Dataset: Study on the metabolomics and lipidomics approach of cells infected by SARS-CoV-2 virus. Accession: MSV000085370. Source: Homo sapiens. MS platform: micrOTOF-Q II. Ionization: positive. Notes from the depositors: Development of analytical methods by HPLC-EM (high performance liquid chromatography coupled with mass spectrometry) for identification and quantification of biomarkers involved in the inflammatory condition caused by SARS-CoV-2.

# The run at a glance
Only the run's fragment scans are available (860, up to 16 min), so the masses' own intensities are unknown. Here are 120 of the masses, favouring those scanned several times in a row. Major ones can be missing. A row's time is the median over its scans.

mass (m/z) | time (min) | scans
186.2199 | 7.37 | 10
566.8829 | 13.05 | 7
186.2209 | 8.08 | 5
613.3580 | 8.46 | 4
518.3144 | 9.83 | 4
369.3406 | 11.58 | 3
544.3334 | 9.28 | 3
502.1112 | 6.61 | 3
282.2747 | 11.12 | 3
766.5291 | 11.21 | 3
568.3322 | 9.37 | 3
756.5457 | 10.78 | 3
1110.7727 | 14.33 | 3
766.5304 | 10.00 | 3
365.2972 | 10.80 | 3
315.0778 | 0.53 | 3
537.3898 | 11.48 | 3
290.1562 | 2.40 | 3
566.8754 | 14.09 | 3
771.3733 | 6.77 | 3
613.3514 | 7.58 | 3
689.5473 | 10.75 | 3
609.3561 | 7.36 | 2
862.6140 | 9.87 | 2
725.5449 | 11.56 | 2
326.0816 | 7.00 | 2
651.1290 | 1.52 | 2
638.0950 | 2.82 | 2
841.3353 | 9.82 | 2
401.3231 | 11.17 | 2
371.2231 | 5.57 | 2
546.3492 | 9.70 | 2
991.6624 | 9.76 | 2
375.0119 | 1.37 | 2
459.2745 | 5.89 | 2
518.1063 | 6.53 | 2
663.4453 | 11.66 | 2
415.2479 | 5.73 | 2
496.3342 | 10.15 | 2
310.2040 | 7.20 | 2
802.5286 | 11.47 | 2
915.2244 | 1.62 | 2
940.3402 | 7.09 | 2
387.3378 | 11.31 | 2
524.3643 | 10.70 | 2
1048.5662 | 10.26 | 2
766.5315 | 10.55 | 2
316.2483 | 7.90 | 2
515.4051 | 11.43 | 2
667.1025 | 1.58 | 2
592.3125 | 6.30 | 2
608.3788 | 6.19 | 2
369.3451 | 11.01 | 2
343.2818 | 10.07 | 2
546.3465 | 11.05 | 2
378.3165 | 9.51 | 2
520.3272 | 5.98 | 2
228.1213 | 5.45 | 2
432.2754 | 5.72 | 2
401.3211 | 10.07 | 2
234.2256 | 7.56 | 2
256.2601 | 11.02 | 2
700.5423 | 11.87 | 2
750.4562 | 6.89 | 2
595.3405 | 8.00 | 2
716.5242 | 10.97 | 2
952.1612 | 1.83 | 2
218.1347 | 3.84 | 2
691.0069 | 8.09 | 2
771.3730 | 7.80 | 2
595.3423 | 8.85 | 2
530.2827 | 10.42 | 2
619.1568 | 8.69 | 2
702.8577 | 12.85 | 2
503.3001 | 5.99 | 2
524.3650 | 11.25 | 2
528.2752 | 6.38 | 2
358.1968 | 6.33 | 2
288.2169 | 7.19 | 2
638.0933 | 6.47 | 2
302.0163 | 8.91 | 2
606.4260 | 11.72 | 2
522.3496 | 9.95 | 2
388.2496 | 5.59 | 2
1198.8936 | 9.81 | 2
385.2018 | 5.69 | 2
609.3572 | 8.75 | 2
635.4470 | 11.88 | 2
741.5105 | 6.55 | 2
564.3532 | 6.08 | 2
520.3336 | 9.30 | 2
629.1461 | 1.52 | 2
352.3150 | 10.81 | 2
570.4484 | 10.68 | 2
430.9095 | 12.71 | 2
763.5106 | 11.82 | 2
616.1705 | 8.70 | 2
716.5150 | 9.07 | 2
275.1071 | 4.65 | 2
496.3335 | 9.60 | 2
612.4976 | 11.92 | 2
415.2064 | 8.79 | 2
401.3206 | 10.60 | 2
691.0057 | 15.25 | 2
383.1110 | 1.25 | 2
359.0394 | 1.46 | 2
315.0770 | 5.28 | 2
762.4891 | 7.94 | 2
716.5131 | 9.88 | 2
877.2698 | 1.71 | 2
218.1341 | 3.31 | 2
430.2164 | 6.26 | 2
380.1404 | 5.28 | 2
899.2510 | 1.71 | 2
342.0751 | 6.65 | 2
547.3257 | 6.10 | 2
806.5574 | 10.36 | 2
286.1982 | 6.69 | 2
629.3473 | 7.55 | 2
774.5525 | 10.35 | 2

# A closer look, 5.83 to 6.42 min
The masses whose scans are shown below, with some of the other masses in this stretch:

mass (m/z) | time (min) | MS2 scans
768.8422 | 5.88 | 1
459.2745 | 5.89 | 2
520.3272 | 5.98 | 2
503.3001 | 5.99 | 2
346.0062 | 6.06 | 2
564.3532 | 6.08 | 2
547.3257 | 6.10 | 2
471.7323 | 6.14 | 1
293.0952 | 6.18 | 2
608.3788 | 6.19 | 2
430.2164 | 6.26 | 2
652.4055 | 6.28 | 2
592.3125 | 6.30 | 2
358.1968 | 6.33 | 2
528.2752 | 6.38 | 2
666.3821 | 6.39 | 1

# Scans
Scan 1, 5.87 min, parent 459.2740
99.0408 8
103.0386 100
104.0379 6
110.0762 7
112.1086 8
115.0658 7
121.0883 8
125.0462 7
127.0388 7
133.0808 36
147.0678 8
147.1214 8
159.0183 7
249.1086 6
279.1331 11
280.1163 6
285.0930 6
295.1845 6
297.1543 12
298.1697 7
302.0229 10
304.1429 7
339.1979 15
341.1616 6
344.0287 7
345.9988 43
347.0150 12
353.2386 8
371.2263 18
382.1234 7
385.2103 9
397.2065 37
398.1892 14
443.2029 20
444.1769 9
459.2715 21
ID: Tentatively decaethylene glycol, OCCOCCOCCOCCOCCOCCOCCOCCOCCOCCO (C20H42O11, [M+H]+). A better scan would help confirm this.
Annotated peaks:
  103.0386 C4H7O3+
  127.0388 C6H7O3+
  297.1543 C12H25O8+
  339.1979 C15H31O8+
  371.2263 C16H35O9+ loss of C4H8O2
  397.2065 C17H33O10+
Ranked candidates for C20H42O11 [M+H]+:
  decaethylene glycol, OCCOCCOCCOCCOCCOCCOCCOCCOCCOCCO 51%
  other 49%

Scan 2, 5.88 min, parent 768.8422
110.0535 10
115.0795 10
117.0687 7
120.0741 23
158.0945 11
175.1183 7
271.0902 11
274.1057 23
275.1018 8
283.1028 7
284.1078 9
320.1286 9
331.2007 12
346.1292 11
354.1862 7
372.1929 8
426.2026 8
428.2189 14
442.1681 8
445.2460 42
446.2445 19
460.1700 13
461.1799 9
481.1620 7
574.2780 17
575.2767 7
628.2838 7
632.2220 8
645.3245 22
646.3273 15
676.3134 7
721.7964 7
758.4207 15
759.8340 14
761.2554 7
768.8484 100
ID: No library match. Formula: undetermined. By mass alone: 117.0687 C9H9+.

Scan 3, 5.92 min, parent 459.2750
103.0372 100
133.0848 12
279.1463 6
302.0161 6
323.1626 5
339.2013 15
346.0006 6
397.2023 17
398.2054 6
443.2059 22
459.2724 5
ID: Tentative composition C20H43O11+. A better scan would help confirm this. Some main peaks are unassigned, so the spectrum may be mixed.

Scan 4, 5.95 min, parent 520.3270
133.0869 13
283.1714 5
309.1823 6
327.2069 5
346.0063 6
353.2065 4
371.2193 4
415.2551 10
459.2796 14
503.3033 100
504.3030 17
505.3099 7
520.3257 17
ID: Tentatively undecaethylene glycol, OCCOCCOCCOCCOCCOCCOCCOCCOCCOCCOCCO (C22H46O12, [M+NH4]+). A better scan would help confirm this.
Annotated peaks:
  415.2551 C21H37NO7+•
  459.2796 C20H43O11+ loss of C2H7NO
  503.3033 C22H47O12+ loss of NH3
  520.3257 precursor
Ranked candidates for C22H46O12 [M+NH4]+:
  undecaethylene glycol, OCCOCCOCCOCCOCCOCCOCCOCCOCCOCCOCCO 56%
  other 44%

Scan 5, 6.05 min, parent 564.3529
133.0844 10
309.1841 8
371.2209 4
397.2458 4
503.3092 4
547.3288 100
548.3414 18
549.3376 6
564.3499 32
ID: Tentatively dodecaethylene glycol, OCCOCCOCCOCCOCCOCCOCCOCCOCCOCCOCCOCCO (C24H50O13, [M+NH4]+). A better scan would help confirm this.
Annotated peaks:
  133.0844 C6H13O3+
  309.1841 C21H25O2+
  547.3288 C24H51O13+ loss of NH3
  564.3499 precursor
Ranked candidates for C24H50O13 [M+NH4]+:
  dodecaethylene glycol, OCCOCCOCCOCCOCCOCCOCCOCCOCCOCCOCCOCCO 68%
  other 32%

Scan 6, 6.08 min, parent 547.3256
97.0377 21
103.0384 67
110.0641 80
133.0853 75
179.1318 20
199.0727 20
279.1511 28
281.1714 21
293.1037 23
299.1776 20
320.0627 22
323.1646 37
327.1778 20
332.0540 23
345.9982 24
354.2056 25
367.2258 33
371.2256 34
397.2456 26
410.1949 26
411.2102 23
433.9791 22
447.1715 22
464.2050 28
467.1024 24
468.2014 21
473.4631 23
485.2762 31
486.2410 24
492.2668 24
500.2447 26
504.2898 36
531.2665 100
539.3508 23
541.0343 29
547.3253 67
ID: Elutes with scan 5, and together they fit one molecule, C24H50O13, as [M+NH4]+ there and [M+H]+ here. That would make the ion C24H51O13+.

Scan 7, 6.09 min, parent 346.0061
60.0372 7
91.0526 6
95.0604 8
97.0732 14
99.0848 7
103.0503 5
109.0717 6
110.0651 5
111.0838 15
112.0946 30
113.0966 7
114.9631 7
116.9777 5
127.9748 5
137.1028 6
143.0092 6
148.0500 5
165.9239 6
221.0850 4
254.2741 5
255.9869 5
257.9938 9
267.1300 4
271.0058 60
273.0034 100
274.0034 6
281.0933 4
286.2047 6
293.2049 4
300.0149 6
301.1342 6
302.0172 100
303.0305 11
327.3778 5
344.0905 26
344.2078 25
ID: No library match. Formula: undetermined. Neutral losses: CO2 to 302.0172. By mass alone: 95.0604 C5H7N2+.

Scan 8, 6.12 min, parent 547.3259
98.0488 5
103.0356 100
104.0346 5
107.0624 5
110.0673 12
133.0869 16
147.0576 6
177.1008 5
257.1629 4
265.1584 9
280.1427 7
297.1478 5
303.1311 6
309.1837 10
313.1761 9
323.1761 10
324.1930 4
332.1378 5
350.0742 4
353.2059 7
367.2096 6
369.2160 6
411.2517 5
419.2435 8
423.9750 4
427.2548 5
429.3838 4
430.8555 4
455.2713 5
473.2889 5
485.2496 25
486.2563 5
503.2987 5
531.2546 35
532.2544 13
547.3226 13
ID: Comes out with scan 5, and together they fit one molecule, C24H50O13, as [M+NH4]+ there and [M+H]+ here. That would make the ion C24H51O13+.

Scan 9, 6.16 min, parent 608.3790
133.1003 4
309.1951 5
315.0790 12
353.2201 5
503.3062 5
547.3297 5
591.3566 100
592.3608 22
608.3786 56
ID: Likely HO-PEG13-OH, OCCOCCOCCOCCOCCOCCOCCOCCOCCOCCOCCOCCOCCO (C26H54O14, [M+NH4]+).
Annotated peaks:
  133.1003 C10H13+
  547.3297 C24H51O13+ loss of C2H7NO
  591.3566 C26H55O14+ loss of NH3
  608.3786 precursor
Ranked candidates for C26H54O14 [M+NH4]+:
  HO-PEG13-OH, OCCOCCOCCOCCOCCOCCOCCOCCOCCOCCOCCOCCOCCO 71%
  other 29%

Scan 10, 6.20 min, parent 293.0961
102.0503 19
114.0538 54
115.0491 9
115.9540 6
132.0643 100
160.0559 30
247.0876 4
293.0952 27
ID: Best structure, with high confidence: EDTA, O=C(O)CN(CCN(CC(=O)O)CC(=O)O)CC(=O)O (C10H16N2O8, [M+H]+). Class: Carboxylic acids and derivatives.
Annotated peaks:
  114.0538 C5H8NO2+
  115.0491 C4H7N2O2+
  132.0643 C5H10NO3+
  293.0952 precursor
Ranked candidates for C10H16N2O8 [M+H]+:
  EDTA, O=C(O)CN(CCN(CC(=O)O)CC(=O)O)CC(=O)O 93%
  other 7%

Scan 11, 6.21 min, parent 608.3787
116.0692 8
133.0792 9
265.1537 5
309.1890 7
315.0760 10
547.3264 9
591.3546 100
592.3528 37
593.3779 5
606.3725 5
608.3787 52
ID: Tentative composition C26H58NO14+.
Annotated peaks:
  309.1890 C14H29O7+
  547.3264 C24H51O13+ loss of C2H7NO
  591.3546 C26H55O14+ loss of NH3
  592.3528 C25H54NO14+ loss of CH4

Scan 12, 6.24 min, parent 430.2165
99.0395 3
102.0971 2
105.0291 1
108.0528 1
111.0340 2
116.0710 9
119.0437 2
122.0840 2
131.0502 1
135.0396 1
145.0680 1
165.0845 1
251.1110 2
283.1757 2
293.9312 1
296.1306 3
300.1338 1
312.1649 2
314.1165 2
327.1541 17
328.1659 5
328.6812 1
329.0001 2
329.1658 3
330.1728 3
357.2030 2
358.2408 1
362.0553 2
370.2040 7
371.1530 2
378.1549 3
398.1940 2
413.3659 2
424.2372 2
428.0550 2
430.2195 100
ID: Tentative composition C22H33NNaO6+.

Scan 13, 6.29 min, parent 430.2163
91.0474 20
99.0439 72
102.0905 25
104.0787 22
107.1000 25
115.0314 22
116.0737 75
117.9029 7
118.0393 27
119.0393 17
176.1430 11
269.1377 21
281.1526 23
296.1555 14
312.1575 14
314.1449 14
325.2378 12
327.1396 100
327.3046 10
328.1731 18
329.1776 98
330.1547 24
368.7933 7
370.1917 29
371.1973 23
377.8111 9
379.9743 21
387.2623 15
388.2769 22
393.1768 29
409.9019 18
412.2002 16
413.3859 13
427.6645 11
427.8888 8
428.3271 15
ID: Tentative composition C22H33NNaO6+.

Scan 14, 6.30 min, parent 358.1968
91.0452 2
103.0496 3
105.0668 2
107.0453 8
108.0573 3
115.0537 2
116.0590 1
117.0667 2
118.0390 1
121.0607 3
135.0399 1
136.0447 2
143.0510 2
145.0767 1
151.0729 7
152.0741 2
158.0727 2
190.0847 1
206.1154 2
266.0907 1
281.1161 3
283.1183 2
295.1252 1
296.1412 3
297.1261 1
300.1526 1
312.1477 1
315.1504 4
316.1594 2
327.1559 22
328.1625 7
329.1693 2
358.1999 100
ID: Tentative composition C21H28NO4+.

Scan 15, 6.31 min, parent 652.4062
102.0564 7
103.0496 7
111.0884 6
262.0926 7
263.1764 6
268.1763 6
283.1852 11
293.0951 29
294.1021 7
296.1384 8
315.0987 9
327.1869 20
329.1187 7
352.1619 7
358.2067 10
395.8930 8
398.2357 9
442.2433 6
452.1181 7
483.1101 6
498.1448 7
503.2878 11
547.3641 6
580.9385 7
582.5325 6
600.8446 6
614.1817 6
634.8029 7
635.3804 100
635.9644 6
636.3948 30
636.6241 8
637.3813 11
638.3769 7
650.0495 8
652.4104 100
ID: Likely HO-PEG14-OH, OCCOCCOCCOCCOCCOCCOCCOCCOCCOCCOCCOCCOCCOCCO (C28H58O15, [M+NH4]+). Class: Organooxygen compounds. A better scan would help confirm this.
Annotated peaks:
  263.1764 C20H23+
  358.2067 C14H32NO9+
  635.3804 C28H59O15+ loss of NH3
  652.4104 precursor
Ranked candidates for C28H58O15 [M+NH4]+:
  HO-PEG14-OH, OCCOCCOCCOCCOCCOCCOCCOCCOCCOCCOCCOCCOCCOCCO 76%
  other 24%

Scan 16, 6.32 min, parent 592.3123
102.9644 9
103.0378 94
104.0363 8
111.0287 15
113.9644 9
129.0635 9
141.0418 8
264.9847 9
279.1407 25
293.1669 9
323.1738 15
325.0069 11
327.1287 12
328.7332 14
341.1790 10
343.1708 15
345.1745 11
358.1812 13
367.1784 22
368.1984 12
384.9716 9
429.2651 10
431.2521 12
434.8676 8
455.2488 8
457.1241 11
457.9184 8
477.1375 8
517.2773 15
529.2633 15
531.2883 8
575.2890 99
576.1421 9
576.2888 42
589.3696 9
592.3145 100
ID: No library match. Formula: undetermined. Neutral losses: NH3 to 575.2890. By mass alone: 103.0378 C4H7O3+.

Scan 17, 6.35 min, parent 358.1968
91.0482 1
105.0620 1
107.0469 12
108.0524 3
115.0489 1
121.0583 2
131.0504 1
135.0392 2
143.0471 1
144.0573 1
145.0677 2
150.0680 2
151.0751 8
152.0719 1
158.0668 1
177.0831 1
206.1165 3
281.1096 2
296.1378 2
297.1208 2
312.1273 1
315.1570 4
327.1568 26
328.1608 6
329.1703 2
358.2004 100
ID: Tentative composition C21H28NO4+.
Annotated peaks:
  151.0751 C9H11O2+
  206.1165 C12H16NO2+
  315.1570 C19H23O4+ loss of C2H5N
  327.1568 C20H23O4+ loss of CH5N
  358.2004 precursor

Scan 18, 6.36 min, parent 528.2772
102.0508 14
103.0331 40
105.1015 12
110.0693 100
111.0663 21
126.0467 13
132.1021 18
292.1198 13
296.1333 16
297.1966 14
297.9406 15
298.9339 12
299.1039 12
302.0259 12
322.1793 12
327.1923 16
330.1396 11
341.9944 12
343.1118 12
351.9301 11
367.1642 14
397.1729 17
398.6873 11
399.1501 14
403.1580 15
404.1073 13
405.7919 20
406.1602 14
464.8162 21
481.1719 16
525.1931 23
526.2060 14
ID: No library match. Formula: undetermined. By mass alone: 132.1021 C6H14NO2+, 105.1015 C4H13N2O+.

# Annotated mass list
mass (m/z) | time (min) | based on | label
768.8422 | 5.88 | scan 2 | unlabelled
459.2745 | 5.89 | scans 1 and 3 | tentatively decaethylene glycol, C20H42O11 [M+H]+, usually a lab contaminant
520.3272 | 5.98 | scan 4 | tentatively undecaethylene glycol, C22H46O12 [M+NH4]+, usually a lab contaminant
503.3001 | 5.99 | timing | probably [M+H]+ of the molecule that gives 520.3272 (tentatively undecaethylene glycol), usually a lab contaminant
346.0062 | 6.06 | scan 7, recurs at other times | unlabelled (perhaps background, or a peak's tail)
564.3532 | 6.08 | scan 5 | tentatively dodecaethylene glycol, C24H50O13 [M+NH4]+, usually a lab contaminant
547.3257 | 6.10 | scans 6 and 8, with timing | probably [M+H]+ of the molecule that gives 564.3532 (tentatively dodecaethylene glycol), usually a lab contaminant
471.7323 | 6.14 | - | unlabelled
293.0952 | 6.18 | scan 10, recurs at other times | EDTA, C10H16N2O8 [M+H]+, usually a lab contaminant (perhaps background, or a peak's tail)
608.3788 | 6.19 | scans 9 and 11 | likely HO-PEG13-OH, C26H54O14 [M+NH4]+, usually a lab contaminant
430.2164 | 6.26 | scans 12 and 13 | tentatively C22H33NNaO6+
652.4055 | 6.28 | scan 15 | likely HO-PEG14-OH, C28H58O15 [M+NH4]+, usually a lab contaminant
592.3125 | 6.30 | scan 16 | unlabelled
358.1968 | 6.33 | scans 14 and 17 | tentatively C21H28NO4+
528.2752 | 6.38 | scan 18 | unlabelled
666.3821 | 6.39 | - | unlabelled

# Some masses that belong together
- At 5.98 min, 2 masses probably come from one molecule, tentatively undecaethylene glycol (C22H46O12), usually a lab contaminant: 520.3272 [M+NH4]+ and 503.3001 [M+H]+.
- At 6.08 min, 2 masses probably come from one molecule, tentatively dodecaethylene glycol (C24H50O13), usually a lab contaminant: 564.3532 [M+NH4]+ and 547.3257 [M+H]+.